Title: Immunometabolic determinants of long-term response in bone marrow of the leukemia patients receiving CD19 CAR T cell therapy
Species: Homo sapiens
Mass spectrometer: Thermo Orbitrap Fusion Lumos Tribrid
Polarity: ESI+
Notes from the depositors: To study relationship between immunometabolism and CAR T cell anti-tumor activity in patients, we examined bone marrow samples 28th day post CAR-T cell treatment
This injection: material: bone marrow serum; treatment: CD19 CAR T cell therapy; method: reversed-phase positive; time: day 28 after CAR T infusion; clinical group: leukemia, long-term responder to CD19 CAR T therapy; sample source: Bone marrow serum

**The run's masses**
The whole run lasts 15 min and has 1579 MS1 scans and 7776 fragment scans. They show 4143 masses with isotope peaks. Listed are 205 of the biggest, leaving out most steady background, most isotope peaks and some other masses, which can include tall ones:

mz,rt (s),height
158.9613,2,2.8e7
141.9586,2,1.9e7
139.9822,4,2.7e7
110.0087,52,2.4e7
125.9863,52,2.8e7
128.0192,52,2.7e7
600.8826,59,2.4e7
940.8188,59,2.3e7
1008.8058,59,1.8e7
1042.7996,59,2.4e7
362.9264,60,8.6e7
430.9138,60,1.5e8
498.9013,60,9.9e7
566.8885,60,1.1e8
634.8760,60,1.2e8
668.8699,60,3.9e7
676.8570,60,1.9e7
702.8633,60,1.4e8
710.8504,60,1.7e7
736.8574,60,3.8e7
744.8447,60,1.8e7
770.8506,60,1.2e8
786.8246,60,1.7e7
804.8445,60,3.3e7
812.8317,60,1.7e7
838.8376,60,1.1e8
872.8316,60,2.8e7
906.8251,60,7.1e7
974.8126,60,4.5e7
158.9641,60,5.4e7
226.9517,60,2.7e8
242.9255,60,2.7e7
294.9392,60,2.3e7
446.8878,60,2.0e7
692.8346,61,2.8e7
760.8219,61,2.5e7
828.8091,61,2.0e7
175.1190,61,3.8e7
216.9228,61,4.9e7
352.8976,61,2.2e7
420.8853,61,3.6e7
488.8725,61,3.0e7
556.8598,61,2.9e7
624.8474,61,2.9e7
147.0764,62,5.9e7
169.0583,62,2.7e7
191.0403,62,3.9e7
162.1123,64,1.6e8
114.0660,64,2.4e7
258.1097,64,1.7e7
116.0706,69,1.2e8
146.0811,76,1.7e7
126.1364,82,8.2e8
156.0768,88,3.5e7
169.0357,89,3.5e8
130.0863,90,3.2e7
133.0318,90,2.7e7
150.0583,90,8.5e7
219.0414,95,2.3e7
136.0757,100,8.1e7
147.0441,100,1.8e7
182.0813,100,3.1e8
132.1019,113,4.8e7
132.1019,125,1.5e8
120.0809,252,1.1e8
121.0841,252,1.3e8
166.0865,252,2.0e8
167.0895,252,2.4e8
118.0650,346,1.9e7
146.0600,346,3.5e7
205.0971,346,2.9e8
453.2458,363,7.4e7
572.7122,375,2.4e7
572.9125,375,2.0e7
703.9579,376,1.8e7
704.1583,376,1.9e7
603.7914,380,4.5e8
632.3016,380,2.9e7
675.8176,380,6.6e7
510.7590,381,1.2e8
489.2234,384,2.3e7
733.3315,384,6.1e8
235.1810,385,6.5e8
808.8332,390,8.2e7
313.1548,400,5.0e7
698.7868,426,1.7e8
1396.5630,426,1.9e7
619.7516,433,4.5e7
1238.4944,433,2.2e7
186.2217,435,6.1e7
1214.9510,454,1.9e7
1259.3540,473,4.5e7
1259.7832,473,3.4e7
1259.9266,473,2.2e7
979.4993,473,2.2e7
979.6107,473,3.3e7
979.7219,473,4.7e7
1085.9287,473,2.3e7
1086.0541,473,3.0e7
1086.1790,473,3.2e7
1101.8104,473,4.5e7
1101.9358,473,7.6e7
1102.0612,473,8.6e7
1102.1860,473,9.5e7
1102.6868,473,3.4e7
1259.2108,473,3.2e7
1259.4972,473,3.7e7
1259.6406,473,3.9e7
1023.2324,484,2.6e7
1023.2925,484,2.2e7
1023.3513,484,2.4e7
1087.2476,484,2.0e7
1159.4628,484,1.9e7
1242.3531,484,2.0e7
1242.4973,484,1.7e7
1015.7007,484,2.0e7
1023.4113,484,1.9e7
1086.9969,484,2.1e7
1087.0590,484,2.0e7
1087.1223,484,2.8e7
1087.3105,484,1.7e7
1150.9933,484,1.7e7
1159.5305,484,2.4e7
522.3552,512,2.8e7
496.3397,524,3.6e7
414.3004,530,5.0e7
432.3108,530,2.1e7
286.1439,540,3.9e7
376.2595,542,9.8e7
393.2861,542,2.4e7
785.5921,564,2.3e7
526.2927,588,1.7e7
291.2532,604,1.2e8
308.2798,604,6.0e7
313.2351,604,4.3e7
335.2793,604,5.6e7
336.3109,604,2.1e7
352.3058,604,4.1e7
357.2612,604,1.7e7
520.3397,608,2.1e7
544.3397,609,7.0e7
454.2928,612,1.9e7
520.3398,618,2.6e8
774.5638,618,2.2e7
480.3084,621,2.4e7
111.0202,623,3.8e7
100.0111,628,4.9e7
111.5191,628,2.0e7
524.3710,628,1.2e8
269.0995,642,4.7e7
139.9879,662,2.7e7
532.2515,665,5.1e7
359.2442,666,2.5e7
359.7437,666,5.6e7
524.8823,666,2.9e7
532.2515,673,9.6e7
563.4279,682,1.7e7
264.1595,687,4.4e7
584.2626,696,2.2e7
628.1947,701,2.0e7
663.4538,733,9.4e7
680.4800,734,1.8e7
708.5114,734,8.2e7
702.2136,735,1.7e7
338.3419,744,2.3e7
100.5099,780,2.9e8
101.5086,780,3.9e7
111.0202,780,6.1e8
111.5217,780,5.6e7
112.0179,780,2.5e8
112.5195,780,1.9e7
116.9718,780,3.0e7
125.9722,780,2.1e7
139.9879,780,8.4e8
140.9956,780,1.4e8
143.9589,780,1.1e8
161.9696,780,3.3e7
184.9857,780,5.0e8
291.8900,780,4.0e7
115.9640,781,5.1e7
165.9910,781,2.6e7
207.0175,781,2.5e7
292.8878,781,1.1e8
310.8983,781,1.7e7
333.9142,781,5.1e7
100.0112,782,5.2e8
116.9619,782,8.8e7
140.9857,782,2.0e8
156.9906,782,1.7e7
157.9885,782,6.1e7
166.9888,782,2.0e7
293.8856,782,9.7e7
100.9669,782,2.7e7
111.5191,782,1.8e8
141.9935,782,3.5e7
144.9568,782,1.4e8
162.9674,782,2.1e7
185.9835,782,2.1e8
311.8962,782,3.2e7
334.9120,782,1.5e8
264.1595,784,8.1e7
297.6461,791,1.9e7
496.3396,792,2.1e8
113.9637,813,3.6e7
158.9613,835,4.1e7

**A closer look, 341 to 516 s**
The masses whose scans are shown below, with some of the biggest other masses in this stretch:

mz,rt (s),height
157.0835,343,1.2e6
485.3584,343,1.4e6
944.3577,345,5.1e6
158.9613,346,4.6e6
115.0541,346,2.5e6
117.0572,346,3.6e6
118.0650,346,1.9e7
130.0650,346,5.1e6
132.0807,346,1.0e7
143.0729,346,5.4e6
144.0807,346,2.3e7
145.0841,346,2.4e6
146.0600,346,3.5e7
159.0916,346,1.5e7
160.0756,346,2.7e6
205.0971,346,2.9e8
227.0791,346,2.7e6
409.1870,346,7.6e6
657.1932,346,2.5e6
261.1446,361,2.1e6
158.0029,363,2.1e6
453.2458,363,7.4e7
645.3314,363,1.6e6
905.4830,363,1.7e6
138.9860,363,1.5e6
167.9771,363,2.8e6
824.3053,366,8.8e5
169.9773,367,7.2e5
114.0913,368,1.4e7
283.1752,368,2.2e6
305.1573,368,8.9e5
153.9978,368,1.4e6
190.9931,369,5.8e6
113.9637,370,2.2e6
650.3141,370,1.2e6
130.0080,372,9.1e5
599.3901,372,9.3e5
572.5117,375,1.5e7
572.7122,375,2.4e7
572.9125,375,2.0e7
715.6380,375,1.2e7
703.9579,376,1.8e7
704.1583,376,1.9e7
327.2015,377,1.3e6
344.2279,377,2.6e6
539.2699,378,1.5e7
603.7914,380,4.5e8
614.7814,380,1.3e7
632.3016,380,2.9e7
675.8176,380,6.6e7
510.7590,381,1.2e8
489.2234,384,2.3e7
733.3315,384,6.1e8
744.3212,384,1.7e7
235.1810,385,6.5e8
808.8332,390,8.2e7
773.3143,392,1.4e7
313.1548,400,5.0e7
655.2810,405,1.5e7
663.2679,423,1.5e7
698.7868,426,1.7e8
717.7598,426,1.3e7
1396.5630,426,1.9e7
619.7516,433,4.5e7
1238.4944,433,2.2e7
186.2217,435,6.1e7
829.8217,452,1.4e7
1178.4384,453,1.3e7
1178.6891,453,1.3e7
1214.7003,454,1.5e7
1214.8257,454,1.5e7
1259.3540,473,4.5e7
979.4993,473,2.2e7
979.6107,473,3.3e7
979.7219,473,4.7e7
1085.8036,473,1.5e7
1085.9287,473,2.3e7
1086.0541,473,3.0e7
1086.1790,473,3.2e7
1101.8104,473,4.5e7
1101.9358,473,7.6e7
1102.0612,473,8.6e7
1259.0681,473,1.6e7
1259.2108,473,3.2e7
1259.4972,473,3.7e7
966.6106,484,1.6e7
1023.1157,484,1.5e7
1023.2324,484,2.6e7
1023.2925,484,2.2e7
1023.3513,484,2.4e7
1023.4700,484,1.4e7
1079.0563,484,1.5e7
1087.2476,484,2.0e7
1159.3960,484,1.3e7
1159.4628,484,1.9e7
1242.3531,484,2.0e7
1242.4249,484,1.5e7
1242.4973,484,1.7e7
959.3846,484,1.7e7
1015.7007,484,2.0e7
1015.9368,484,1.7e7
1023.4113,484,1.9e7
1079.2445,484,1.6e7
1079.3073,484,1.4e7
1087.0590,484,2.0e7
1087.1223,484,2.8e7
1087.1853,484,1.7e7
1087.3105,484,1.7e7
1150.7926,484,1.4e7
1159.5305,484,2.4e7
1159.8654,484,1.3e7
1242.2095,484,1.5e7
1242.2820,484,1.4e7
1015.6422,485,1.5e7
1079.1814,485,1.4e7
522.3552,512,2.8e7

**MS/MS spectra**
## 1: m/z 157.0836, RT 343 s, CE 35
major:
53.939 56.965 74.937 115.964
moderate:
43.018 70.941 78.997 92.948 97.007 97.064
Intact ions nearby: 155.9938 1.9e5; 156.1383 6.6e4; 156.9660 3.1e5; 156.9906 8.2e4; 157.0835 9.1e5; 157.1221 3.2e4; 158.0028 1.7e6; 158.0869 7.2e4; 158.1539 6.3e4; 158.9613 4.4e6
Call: By mass alone: 97.064 C6H9O+. Formula: undetermined. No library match.

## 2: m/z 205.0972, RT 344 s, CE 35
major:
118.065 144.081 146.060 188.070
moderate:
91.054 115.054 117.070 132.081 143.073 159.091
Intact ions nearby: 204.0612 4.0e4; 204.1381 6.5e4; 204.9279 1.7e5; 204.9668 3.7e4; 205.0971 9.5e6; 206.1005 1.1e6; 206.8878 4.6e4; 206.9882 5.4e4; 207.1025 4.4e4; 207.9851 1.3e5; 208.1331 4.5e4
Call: Neutral formula C11H12N2O2 ([M+H]+); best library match Tryptophan, SMILES NC(Cc1c[nH]c2ccccc12)C(=O)O.
Peak formulas, by exact mass:
91.054 C7H7+ loss of C4H6N2O2
115.054 C9H7+ loss of C2H6N2O2
117.070 C9H9+ loss of C2H4N2O2
118.065 C8H8N+ (*c1c[nH]c2ccccc12)
132.081 C9H10N+ (*Cc1c[nH]c2ccccc12)
143.073 C10H9N+•
144.081 C10H10N+ loss of CH3NO2
146.060 C9H8NO+ loss of C2H5NO
159.091 C10H11N2+ tryptophan immonium
188.070 C11H10NO2+ loss of NH3

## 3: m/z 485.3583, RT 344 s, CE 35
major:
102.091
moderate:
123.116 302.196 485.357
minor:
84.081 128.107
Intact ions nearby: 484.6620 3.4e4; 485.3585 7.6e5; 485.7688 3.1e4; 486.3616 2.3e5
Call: Composition C26H49N2O6+; not identified further. Estimated probability 0.99.
Peak formulas, by exact mass:
102.091 C5H12NO+
123.116 C9H15+
128.107 C7H14NO+
302.196 C15H28NO5+ loss of C11H21NO
485.357 C26H49N2O6+ precursor

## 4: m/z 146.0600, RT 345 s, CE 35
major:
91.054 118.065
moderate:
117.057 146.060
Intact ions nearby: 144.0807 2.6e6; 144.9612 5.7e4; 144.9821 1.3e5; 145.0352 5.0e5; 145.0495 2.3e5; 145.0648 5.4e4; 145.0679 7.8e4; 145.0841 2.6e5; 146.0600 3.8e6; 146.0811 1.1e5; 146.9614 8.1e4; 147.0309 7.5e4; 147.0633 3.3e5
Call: Appears at about the same time as scan 2, whose fragments include this mass, so it may be a piece broken off in the ion source. Without that clue: Composition C9H8NO+; not identified further. May be an in-source fragment. Estimated probability 1.00.
Peak formulas, by exact mass:
91.054 C7H7+ loss of C2HNO
117.057 C8H7N+•
118.065 C8H8N+ loss of CO
146.060 C9H8NO+ precursor

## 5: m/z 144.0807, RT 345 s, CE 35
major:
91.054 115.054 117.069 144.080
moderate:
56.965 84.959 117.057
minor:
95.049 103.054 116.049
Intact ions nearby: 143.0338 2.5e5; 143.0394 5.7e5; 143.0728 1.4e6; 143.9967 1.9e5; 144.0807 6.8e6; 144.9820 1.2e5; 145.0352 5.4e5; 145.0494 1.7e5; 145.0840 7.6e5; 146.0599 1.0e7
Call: Elutes with scan 2, whose fragments include this mass, so it may be a piece broken off in the ion source. Without that clue: Composition C10H10N+; not identified further. May be an in-source fragment. Estimated probability 1.00.
Peak formulas, by exact mass:
91.054 C7H7+ loss of C3H3N
103.054 C8H7+ loss of C2H3N
115.054 C9H7+ loss of CH3N
116.049 C8H6N+ loss of C2H4
117.057 C8H7N+•
117.069 C9H9+ loss of HCN
144.080 C10H10N+ precursor

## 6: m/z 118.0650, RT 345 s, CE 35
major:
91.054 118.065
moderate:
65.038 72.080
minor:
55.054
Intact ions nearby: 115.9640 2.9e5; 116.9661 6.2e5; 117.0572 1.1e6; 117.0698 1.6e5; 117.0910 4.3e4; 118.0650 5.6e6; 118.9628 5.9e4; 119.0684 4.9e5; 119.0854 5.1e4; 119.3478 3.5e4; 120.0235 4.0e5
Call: Appears at about the same time as scan 2, whose fragments include this mass, so it may be a piece broken off in the ion source. Going by this scan only: Composition C8H8N+; not identified further. Estimated probability 1.00.
Peak formulas, by exact mass:
65.038 C5H5+ loss of C3H3N
91.054 C7H7+ loss of HCN
118.065 C8H8N+ precursor

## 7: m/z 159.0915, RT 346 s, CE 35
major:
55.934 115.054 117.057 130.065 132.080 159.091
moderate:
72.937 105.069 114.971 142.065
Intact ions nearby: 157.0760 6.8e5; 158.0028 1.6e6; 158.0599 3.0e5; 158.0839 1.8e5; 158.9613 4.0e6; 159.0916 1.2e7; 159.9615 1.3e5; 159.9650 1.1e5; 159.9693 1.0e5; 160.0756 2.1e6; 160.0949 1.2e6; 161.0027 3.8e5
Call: Likely formula C10H10N2 ([M+H]+, ion C10H11N2+). Estimated probability 0.77.
Peak formulas, by exact mass:
105.069 C8H9+ loss of C2H2N2
115.054 C9H7+ loss of CH4N2
117.057 C8H7N+•
130.065 C9H8N+ loss of CH3N
132.080 C9H10N+ loss of HCN
142.065 C10H8N+ loss of NH3
159.091 C10H11N2+ precursor
Ranked candidates for C10H10N2 [M+H]+:
14% 1,2,3,4-tetrahydropyrrolo[2,3-b]indole, c1ccc2c3c([nH]c2c1)NCC3
86% other

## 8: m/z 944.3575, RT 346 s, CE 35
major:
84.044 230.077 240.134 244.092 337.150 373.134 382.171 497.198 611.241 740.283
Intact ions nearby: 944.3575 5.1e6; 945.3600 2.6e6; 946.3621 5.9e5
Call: By mass alone: 84.044 C4H6NO+. Often a marker: 84.044 (glutamate or glutamine fragment); isomers are possible. Formula: undetermined. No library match.

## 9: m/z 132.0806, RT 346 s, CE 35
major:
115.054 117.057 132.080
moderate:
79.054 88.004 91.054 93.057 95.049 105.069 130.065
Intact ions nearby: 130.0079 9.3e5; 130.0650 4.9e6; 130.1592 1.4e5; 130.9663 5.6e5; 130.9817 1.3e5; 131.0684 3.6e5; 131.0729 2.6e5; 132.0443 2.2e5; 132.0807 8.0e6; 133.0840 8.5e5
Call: Comes out with scan 2, whose fragments include this mass, so it may be a piece broken off in the ion source. From this scan alone: Composition C9H10N+; not identified further. Estimated probability 1.00.
Peak formulas, by exact mass:
79.054 C6H7+ loss of C3H3N
91.054 C7H7+ loss of C2H3N
93.057 C6H7N+•
105.069 C8H9+ loss of HCN
115.054 C9H7+ loss of NH3
117.057 C8H7N+•
132.080 C9H10N+ precursor

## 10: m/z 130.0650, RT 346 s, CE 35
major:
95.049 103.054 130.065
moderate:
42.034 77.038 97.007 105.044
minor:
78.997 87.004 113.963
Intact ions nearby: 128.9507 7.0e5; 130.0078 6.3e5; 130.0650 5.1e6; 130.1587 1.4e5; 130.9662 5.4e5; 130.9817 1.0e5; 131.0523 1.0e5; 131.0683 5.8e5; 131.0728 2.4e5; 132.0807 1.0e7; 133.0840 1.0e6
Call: Comes out with scan 7, whose fragments include this mass, so it may be a piece broken off in the ion source. Going by this scan only: Composition C9H8N+; not identified further. May be an in-source fragment.

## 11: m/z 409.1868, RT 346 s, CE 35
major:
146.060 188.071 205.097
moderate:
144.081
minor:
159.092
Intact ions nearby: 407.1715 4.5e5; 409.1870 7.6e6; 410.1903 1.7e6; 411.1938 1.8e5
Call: Appears at about the same time as scan 2, and the two masses fit one molecule, C11H12N2O2, as [M+H]+ there and [2M+H]+ here. So this ion is probably C22H25N4O4+.
Peak formulas, by exact mass:
144.081 C10H10N+
146.060 C9H8NO+
159.092 C10H11N2+
188.071 C11H10NO2+
205.097 C11H13N2O2+

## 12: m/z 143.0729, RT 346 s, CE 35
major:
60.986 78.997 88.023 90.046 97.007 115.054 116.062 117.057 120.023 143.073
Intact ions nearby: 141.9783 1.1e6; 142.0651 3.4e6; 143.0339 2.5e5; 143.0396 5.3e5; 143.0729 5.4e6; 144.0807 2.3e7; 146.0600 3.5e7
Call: Appears at about the same time as scan 2, which has this ion among its fragments, so it may be a piece formed before the scan. From this scan alone: Precursor loses HCN to 116.062. By mass alone: 115.054 C9H7+. Formula: undetermined. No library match.

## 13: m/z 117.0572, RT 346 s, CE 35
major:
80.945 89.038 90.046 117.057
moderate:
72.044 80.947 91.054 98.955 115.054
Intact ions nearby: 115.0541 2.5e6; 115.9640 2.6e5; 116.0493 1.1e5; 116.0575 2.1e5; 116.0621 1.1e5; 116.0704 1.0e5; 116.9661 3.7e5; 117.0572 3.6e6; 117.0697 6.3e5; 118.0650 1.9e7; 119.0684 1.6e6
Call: Appears at about the same time as scan 7, which has this ion among its fragments, so it may be a piece formed before the scan. Without that clue: Precursor loses HCN to 90.046. By mass alone: 89.038 C7H5+. Formula: undetermined. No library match.

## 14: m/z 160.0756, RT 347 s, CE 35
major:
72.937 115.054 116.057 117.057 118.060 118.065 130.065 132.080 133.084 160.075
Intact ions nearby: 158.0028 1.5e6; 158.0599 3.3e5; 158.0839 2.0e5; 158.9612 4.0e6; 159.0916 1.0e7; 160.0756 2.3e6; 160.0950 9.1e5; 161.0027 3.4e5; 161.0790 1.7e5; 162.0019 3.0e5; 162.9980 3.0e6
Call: Likely formula C10H9NO ([M+H]+, ion C10H10NO+). Estimated probability 0.71.
Peak formulas, by exact mass:
115.054 C9H7+ loss of CH3NO
117.057 C8H7N+•
118.065 C8H8N+ loss of C2H2O
130.065 C9H8N+ loss of CH2O
132.080 C9H10N+ loss of CO
160.075 C10H10NO+ precursor
Ranked candidates for C10H9NO [M+H]+:
10% Indole-3-acetaldehyde, O=CCc1c[nH]c2ccccc12
90% other

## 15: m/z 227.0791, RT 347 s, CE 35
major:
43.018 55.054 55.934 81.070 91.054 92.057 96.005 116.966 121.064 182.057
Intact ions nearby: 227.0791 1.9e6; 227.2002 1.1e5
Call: Appears at about the same time as scan 2, and together they fit one molecule, C11H12N2O2, as [M+H]+ there and [M+Na]+ here. Tentatively Tryptophan, NC(Cc1c[nH]c2ccccc12)C(=O)O (C11H12N2O2, [M+Na]+). Another ion of the same compound would help confirm this. Estimated probability 0.65.
Peak formulas, by exact mass:
43.018 C2H3O+ loss of C9H9N2NaO
55.054 C4H7+ loss of C7H5N2NaO2
81.070 C6H9+ loss of C5H3N2NaO2
91.054 C7H7+ loss of C4H5N2NaO2
96.005 C2H3NNaO2+ loss of C9H9N
121.064 C8H9O+ loss of C3H3N2NaO
182.057 C10H9NNaO+ loss of CH3NO

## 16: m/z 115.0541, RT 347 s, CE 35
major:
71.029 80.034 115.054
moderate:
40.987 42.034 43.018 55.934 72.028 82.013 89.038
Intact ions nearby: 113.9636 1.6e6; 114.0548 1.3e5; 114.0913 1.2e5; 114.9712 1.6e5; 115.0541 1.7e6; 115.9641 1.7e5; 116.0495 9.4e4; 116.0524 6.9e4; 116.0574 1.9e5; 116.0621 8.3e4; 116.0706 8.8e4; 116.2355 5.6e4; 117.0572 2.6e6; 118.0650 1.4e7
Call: Appears at about the same time as scan 2, whose fragments include this mass, so it may be a piece formed before the scan. From this scan alone: Composition C9H7+; not identified further. Another ion of the same compound would help confirm this. Some main peaks are unassigned, so the spectrum may be mixed.

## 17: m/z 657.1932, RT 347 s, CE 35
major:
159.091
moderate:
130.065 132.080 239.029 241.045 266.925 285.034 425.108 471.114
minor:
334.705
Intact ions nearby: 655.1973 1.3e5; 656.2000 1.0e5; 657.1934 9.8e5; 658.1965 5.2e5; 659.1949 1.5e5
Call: By mass alone: 159.091 C10H11N2+, 132.080 C9H10N+, 130.065 C9H8N+. Often a marker: 159.091 (tryptophan immonium); isomers are possible. Ranked ion formulas (unconfirmed): C23H39N4O14P2+, score 0.42. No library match.

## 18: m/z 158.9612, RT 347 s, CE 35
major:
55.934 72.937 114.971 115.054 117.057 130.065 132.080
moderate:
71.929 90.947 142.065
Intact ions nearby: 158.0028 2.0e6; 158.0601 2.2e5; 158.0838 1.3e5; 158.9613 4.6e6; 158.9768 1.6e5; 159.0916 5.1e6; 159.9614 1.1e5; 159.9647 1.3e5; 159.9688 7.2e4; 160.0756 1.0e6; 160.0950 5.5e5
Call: Likely inorganic or metal-containing ion. Estimated probability 0.80. The spectrum may be mixed.

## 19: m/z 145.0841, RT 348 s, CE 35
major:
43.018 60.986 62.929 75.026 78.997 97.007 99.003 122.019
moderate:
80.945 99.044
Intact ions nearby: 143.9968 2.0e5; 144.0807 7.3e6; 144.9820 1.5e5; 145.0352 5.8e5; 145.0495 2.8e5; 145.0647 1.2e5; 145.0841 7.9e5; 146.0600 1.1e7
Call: Composition C10H10N+; not identified further. What was isolated is the M+1 isotope of that ion. The spectrum may be mixed.

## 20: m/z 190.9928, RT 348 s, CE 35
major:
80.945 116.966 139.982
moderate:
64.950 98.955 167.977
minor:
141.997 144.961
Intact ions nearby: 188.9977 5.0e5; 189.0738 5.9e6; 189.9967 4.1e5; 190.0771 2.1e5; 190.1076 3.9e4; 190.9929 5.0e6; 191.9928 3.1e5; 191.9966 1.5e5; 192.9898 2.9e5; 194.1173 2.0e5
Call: Likely inorganic or metal-containing ion. Estimated probability 0.80.

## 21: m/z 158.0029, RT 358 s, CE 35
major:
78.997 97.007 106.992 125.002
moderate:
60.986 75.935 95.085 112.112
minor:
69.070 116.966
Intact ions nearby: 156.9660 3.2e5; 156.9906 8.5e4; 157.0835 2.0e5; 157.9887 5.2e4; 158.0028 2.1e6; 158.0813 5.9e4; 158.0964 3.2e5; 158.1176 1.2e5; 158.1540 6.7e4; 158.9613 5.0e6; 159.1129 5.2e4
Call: Formula: undetermined. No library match.

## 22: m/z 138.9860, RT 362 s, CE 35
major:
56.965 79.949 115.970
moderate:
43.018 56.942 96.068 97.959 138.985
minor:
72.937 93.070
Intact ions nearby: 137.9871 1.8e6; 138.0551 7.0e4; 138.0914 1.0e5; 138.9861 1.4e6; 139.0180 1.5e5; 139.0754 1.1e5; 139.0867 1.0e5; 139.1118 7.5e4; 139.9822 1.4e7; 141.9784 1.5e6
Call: Likely inorganic or metal-containing ion. Estimated probability 0.80.

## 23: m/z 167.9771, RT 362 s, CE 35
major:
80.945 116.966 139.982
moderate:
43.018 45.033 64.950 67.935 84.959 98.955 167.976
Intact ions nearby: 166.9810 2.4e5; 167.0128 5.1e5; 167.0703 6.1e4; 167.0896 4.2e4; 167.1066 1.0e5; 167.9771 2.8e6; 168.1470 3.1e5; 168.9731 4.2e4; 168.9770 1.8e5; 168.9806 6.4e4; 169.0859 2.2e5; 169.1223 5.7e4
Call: Likely inorganic or metal-containing ion. Estimated probability 0.80.

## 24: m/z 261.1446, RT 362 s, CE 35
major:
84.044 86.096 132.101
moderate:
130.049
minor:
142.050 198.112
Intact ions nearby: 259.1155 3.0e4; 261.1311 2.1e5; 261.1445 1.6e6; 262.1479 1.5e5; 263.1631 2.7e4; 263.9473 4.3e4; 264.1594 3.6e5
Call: [M+H]+ of C11H20N2O5; a weak lead is 2-[[(4S)-4-amino-4-carboxybutanoyl]amino]hexanoic acid, CCCCC(NC(=O)CCC(N)C(=O)O)C(=O)O or something close to it. Estimated probability 0.51. Likely class: Carboxylic acids and derivatives.
Peak formulas, by exact mass:
84.044 C4H6NO+ loss of C7H15NO4
86.096 C5H12N+ loss of C6H9NO5
130.049 C5H8NO3+ loss of C6H13NO2
132.101 C6H14NO2+ loss of C5H7NO3

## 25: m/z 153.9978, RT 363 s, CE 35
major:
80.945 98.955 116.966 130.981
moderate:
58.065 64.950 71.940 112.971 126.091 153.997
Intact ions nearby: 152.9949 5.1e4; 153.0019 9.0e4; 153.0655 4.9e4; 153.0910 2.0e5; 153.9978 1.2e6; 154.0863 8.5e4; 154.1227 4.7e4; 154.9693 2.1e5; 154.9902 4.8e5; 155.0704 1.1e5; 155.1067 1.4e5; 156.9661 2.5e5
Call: Likely inorganic or metal-containing ion. Estimated probability 0.80.

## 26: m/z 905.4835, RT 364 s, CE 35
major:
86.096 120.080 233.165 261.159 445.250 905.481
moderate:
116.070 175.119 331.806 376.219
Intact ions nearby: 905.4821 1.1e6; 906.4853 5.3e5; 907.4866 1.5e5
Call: By mass alone: 120.080 C8H10N+, 116.070 C5H10NO2+, 86.096 C5H12N+. Often a marker: 120.080 (phenylalanine immonium), 86.096 (leucine or isoleucine immonium); isomers are possible. Formula: undetermined. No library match.

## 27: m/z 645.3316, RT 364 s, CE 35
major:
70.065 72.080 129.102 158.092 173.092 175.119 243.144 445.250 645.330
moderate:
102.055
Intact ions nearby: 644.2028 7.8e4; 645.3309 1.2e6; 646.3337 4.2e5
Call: By mass alone: 173.092 C7H13N2O3+, 158.092 C6H12N3O2+, 129.102 C6H13N2O+, 102.055 C4H8NO2+, 72.080 C4H10N+, 70.065 C4H8N+. Often a marker: 70.065 (proline immonium); isomers are possible. Ranked ion formulas (unconfirmed): C25H45N10O10+, score 0.20. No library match.

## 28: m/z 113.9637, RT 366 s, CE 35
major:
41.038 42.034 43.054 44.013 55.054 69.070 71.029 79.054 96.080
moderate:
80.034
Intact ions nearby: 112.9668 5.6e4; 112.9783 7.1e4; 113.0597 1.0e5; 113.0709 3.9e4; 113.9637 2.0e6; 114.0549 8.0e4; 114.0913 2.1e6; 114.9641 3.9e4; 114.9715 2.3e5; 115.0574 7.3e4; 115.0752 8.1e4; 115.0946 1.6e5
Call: Formula: undetermined. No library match. The spectrum may be mixed.

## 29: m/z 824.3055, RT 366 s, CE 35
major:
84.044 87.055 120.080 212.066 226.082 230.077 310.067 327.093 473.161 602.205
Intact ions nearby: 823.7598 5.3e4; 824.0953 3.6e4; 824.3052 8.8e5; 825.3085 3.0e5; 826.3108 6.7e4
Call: By mass alone: 120.080 C8H10N+, 87.055 C3H7N2O+, 84.044 C4H6NO+. Often a marker: 120.080 (phenylalanine immonium), 84.044 (glutamate or glutamine fragment); isomers are possible. Formula: undetermined. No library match.

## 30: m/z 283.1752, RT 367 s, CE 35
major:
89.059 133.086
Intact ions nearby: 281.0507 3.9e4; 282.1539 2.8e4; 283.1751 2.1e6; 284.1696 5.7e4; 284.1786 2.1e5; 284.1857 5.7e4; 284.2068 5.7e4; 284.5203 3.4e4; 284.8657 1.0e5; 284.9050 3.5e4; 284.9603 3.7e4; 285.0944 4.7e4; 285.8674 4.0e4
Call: Tentatively Hexaethylene glycol, OCCOCCOCCOCCOCCOCCO (C12H26O7, [M+H]+). Estimated probability 0.60.
Peak formulas, by exact mass:
89.059 C4H9O2+ loss of C8H18O5
133.086 C6H13O3+ loss of C6H14O4
Ranked candidates for C12H26O7 [M+H]+:
60% Hexaethylene glycol, OCCOCCOCCOCCOCCOCCO
40% other

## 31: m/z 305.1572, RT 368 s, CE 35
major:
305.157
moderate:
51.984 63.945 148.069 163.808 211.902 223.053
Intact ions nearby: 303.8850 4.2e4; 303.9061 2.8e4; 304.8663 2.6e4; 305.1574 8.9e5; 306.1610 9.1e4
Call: Comes out with scan 30, and the two masses fit one molecule, C12H26O7, as [M+H]+ there and [M+Na]+ here. That would make the ion C12H26NaO7+.

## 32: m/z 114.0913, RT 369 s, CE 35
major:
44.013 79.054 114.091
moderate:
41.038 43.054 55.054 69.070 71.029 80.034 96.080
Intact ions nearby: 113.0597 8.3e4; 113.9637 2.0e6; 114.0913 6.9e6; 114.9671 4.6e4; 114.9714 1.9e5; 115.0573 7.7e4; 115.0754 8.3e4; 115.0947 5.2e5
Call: Likely Caprolactam, OC1=NCCCCC1 or a close isomer (C6H11NO, [M+H]+). Estimated probability 0.75. Likely class: Lactams.
Peak formulas, by exact mass:
41.038 C3H5+ loss of C3H7NO
43.054 C3H7+ loss of C3H5NO
44.013 CH2NO+ loss of C5H10
55.054 C4H7+ loss of C2H5NO
69.070 C5H9+ loss of CH3NO
79.054 C6H7+ loss of H2O + NH3
96.080 C6H10N+ loss of H2O
114.091 C6H12NO+ precursor
Ranked candidates for C6H11NO [M+H]+:
39% Caprolactam, OC1=NCCCCC1
9% Cyclohexanone oxime, ON=C1CCCCC1
52% other

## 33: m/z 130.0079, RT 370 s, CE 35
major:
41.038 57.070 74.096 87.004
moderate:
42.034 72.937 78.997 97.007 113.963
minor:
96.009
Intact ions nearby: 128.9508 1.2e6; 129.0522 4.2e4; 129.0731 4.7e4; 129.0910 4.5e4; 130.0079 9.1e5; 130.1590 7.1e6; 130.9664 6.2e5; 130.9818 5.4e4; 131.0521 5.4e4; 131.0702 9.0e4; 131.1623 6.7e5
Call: By mass alone: 42.034 C2H4N+. Formula: undetermined. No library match. The spectrum may be mixed.

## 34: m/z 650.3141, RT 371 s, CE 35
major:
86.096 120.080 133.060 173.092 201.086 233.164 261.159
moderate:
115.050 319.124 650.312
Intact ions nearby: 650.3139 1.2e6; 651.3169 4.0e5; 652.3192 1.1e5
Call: By mass alone: 173.092 C7H13N2O3+, 120.080 C8H10N+, 115.050 C4H7N2O2+, 86.096 C5H12N+. Often a marker: 120.080 (phenylalanine immonium), 86.096 (leucine or isoleucine immonium); isomers are possible. Ranked ion formulas (unconfirmed): C29H44N7O10+, score 0.16; C28H48N3O14+, score 0.12. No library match.

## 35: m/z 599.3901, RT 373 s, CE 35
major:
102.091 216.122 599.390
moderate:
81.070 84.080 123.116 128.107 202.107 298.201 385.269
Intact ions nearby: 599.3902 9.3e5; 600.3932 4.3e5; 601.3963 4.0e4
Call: Ranked ion formulas (unconfirmed): C31H55N2O9+, score 0.84. If C31H55N2O9+: fragments: 385.269 C20H37N2O5+, 298.201 C16H28NO4+, 216.122 C10H18NO4+, 202.107 C9H16NO4+, 128.107 C7H14NO+, 123.116 C9H15+, 102.091 C5H12NO+, 84.080 C5H10N+, 81.070 C6H9+. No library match.

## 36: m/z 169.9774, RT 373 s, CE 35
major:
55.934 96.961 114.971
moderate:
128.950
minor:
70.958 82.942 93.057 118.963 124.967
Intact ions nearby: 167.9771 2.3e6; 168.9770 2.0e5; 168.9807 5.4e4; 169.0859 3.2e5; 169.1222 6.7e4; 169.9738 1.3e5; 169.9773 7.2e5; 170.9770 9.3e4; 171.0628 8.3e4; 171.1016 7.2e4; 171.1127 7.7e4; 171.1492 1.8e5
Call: Likely inorganic or metal-containing ion. Estimated probability 0.80.

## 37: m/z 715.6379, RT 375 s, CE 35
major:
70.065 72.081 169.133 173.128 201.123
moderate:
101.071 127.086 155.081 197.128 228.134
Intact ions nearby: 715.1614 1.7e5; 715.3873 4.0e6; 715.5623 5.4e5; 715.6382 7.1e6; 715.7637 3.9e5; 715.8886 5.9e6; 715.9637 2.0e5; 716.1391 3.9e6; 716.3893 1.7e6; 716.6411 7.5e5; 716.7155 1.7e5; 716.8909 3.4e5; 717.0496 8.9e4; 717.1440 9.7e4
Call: Likely multiply charged ion. Another ion of the same compound would help confirm this. Estimated probability 0.90. The spectrum may be mixed.

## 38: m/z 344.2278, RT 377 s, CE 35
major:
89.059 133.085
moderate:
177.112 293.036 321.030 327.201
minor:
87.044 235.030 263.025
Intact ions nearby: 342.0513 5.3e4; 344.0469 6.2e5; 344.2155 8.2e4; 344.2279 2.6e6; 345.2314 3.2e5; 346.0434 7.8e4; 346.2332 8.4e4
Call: [M+NH4]+ of C14H30O8: heptaethylene glycol, OCCOCCOCCOCCOCCOCCOCCO, or an isomer much like it. Estimated probability 0.95.
Peak formulas, by exact mass:
89.059 C4H9O2+
133.085 C6H13O3+
177.112 C8H17O4+
327.201 C14H31O8+ loss of NH3
Ranked candidates for C14H30O8 [M+NH4]+:
50% heptaethylene glycol, OCCOCCOCCOCCOCCOCCOCCO
50% other

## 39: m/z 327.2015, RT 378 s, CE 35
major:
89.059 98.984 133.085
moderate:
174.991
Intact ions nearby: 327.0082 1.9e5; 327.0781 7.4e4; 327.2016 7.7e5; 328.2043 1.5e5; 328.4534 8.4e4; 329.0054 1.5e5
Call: Comes out with scan 38, and together they fit one molecule, C14H30O8, as [M+NH4]+ there and [M+H]+ here. That would make the ion C14H31O8+.

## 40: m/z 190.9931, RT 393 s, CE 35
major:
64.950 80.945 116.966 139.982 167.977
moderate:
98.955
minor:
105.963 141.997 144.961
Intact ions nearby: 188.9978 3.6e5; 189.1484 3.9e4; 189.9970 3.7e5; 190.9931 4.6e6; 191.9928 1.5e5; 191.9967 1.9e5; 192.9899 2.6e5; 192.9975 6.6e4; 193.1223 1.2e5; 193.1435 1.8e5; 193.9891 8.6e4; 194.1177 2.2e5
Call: Likely inorganic or metal-containing ion. Estimated probability 0.80.

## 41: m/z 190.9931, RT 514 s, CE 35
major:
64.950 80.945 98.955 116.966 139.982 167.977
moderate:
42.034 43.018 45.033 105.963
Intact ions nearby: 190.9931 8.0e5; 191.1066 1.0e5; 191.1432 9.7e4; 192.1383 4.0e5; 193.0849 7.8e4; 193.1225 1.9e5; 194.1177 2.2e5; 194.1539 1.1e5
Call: Likely inorganic or metal-containing ion. Estimated probability 0.80.

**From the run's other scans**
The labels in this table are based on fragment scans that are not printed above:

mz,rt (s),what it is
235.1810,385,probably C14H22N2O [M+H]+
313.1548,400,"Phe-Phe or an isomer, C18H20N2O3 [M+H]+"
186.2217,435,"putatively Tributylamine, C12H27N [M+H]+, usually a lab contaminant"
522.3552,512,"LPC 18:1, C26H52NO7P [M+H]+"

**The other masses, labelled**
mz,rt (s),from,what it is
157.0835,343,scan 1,unassigned
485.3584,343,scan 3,C26H49N2O6+
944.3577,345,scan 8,unassigned
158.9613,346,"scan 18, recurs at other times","probably an inorganic or metal-containing ion (perhaps background, or a peak's tail)"
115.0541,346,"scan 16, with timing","C9H7+, probably an in-source fragment of the molecule that gives 205.0971 (putatively Tryptophan)"
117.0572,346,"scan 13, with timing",probably an in-source fragment of the molecule that gives 159.0916 (C10H10N2)
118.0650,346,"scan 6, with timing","C8H8N+, probably an in-source fragment of the molecule that gives 205.0971 (putatively Tryptophan)"
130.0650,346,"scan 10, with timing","C9H8N+, probably an in-source fragment of the molecule that gives 159.0916 (C10H10N2)"
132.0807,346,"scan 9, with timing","C9H10N+, probably an in-source fragment of the molecule that gives 205.0971 (putatively Tryptophan)"
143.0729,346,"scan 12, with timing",probably an in-source fragment of the molecule that gives 205.0971 (putatively Tryptophan)
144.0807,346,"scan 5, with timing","C10H10N+, probably an in-source fragment of the molecule that gives 205.0971 (putatively Tryptophan)"
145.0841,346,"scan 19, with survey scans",probably an isotope peak of 144.0807
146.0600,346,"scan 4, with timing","C9H8NO+, probably an in-source fragment of the molecule that gives 205.0971 (putatively Tryptophan)"
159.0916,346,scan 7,probably C10H10N2 [M+H]+
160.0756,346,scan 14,probably C10H9NO [M+H]+
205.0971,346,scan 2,"putatively Tryptophan, C11H12N2O2 [M+H]+"
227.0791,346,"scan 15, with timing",probably [M+Na]+ of the molecule that gives 205.0971 (putatively Tryptophan)
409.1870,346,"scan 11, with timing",probably [2M+H]+ of the molecule that gives 205.0971 (putatively Tryptophan)
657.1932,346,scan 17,unassigned
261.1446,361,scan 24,"tentatively 2-[[(4S)-4-amino-4-carboxybutanoyl]amino]hexanoic acid or an isomer, C11H20N2O5 [M+H]+"
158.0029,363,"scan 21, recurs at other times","unassigned (perhaps background, or a peak's tail)"
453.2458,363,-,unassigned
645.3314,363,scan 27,unassigned
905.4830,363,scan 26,unassigned
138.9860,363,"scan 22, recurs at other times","probably an inorganic or metal-containing ion (perhaps background, or a peak's tail)"
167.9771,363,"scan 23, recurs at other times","probably an inorganic or metal-containing ion (perhaps background, or a peak's tail)"
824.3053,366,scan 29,unassigned
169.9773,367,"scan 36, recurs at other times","probably an inorganic or metal-containing ion (perhaps background, or a peak's tail)"
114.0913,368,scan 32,"likely Caprolactam or an isomer, C6H11NO [M+H]+, usually a lab contaminant"
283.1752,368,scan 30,"tentatively Hexaethylene glycol, C12H26O7 [M+H]+, usually a lab contaminant"
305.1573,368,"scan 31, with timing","probably [M+Na]+ of the molecule that gives 283.1752 (tentatively Hexaethylene glycol), usually a lab contaminant"
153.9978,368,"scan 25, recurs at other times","probably an inorganic or metal-containing ion (perhaps background, or a peak's tail)"
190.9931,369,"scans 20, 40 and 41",probably an inorganic or metal-containing ion
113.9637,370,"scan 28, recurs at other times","unassigned (perhaps background, or a peak's tail)"
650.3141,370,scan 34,unassigned
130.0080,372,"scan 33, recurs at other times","unassigned (perhaps background, or a peak's tail)"
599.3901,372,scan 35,unassigned
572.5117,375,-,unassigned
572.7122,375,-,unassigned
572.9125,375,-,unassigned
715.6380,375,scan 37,probably a multiply charged ion
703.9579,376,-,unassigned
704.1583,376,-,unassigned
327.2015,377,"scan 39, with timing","probably [M+H]+ of the molecule that gives 344.2279 (heptaethylene glycol or an isomer), usually a lab contaminant"
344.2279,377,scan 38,"heptaethylene glycol or an isomer, C14H30O8 [M+NH4]+, usually a lab contaminant"
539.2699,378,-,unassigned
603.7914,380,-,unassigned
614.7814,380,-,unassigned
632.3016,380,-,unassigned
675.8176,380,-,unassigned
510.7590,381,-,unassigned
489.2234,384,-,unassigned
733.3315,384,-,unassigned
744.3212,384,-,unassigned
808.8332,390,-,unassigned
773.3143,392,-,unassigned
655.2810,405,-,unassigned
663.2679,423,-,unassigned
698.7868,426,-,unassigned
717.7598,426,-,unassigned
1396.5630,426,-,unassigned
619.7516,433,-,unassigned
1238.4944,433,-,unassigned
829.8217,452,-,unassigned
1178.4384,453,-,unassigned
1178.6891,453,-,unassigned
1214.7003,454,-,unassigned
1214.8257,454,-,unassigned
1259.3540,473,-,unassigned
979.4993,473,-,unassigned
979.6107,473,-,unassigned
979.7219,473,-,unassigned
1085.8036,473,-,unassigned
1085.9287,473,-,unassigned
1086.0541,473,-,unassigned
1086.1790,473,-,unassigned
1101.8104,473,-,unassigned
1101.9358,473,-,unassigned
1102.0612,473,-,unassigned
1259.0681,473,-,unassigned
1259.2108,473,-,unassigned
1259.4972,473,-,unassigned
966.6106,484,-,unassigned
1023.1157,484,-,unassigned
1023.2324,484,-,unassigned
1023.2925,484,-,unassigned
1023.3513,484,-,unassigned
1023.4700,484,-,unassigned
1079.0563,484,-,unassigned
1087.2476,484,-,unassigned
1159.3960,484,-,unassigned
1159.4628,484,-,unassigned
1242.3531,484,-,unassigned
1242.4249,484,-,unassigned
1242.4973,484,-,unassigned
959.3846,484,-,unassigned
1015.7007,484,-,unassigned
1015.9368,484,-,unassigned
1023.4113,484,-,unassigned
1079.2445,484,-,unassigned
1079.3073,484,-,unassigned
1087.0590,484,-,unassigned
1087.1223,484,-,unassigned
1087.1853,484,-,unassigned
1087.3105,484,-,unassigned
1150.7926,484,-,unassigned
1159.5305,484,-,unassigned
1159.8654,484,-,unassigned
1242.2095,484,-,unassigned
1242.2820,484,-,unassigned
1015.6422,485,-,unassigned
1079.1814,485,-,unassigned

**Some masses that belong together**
- At 346 s, 9 masses probably come from one molecule, putatively Tryptophan (C11H12N2O2): 205.0971 [M+H]+, 227.0791 [M+Na]+, 409.1870 [2M+H]+, 115.0541 fragment, 118.0650 fragment, 132.0807 fragment, 143.0729 fragment, 144.0807 fragment and 146.0600 fragment.
- At 346 s, 3 masses probably come from one molecule, C10H10N2: 159.0916 [M+H]+, 117.0572 fragment and 130.0650 fragment.
- At 368 s, 2 masses probably come from one molecule, tentatively Hexaethylene glycol (C12H26O7), usually a lab contaminant: 283.1752 [M+H]+ and 305.1573 [M+Na]+.
- At 377 s, 2 masses probably come from one molecule, heptaethylene glycol or an isomer (C14H30O8), usually a lab contaminant: 344.2279 [M+NH4]+ and 327.2015 [M+H]+.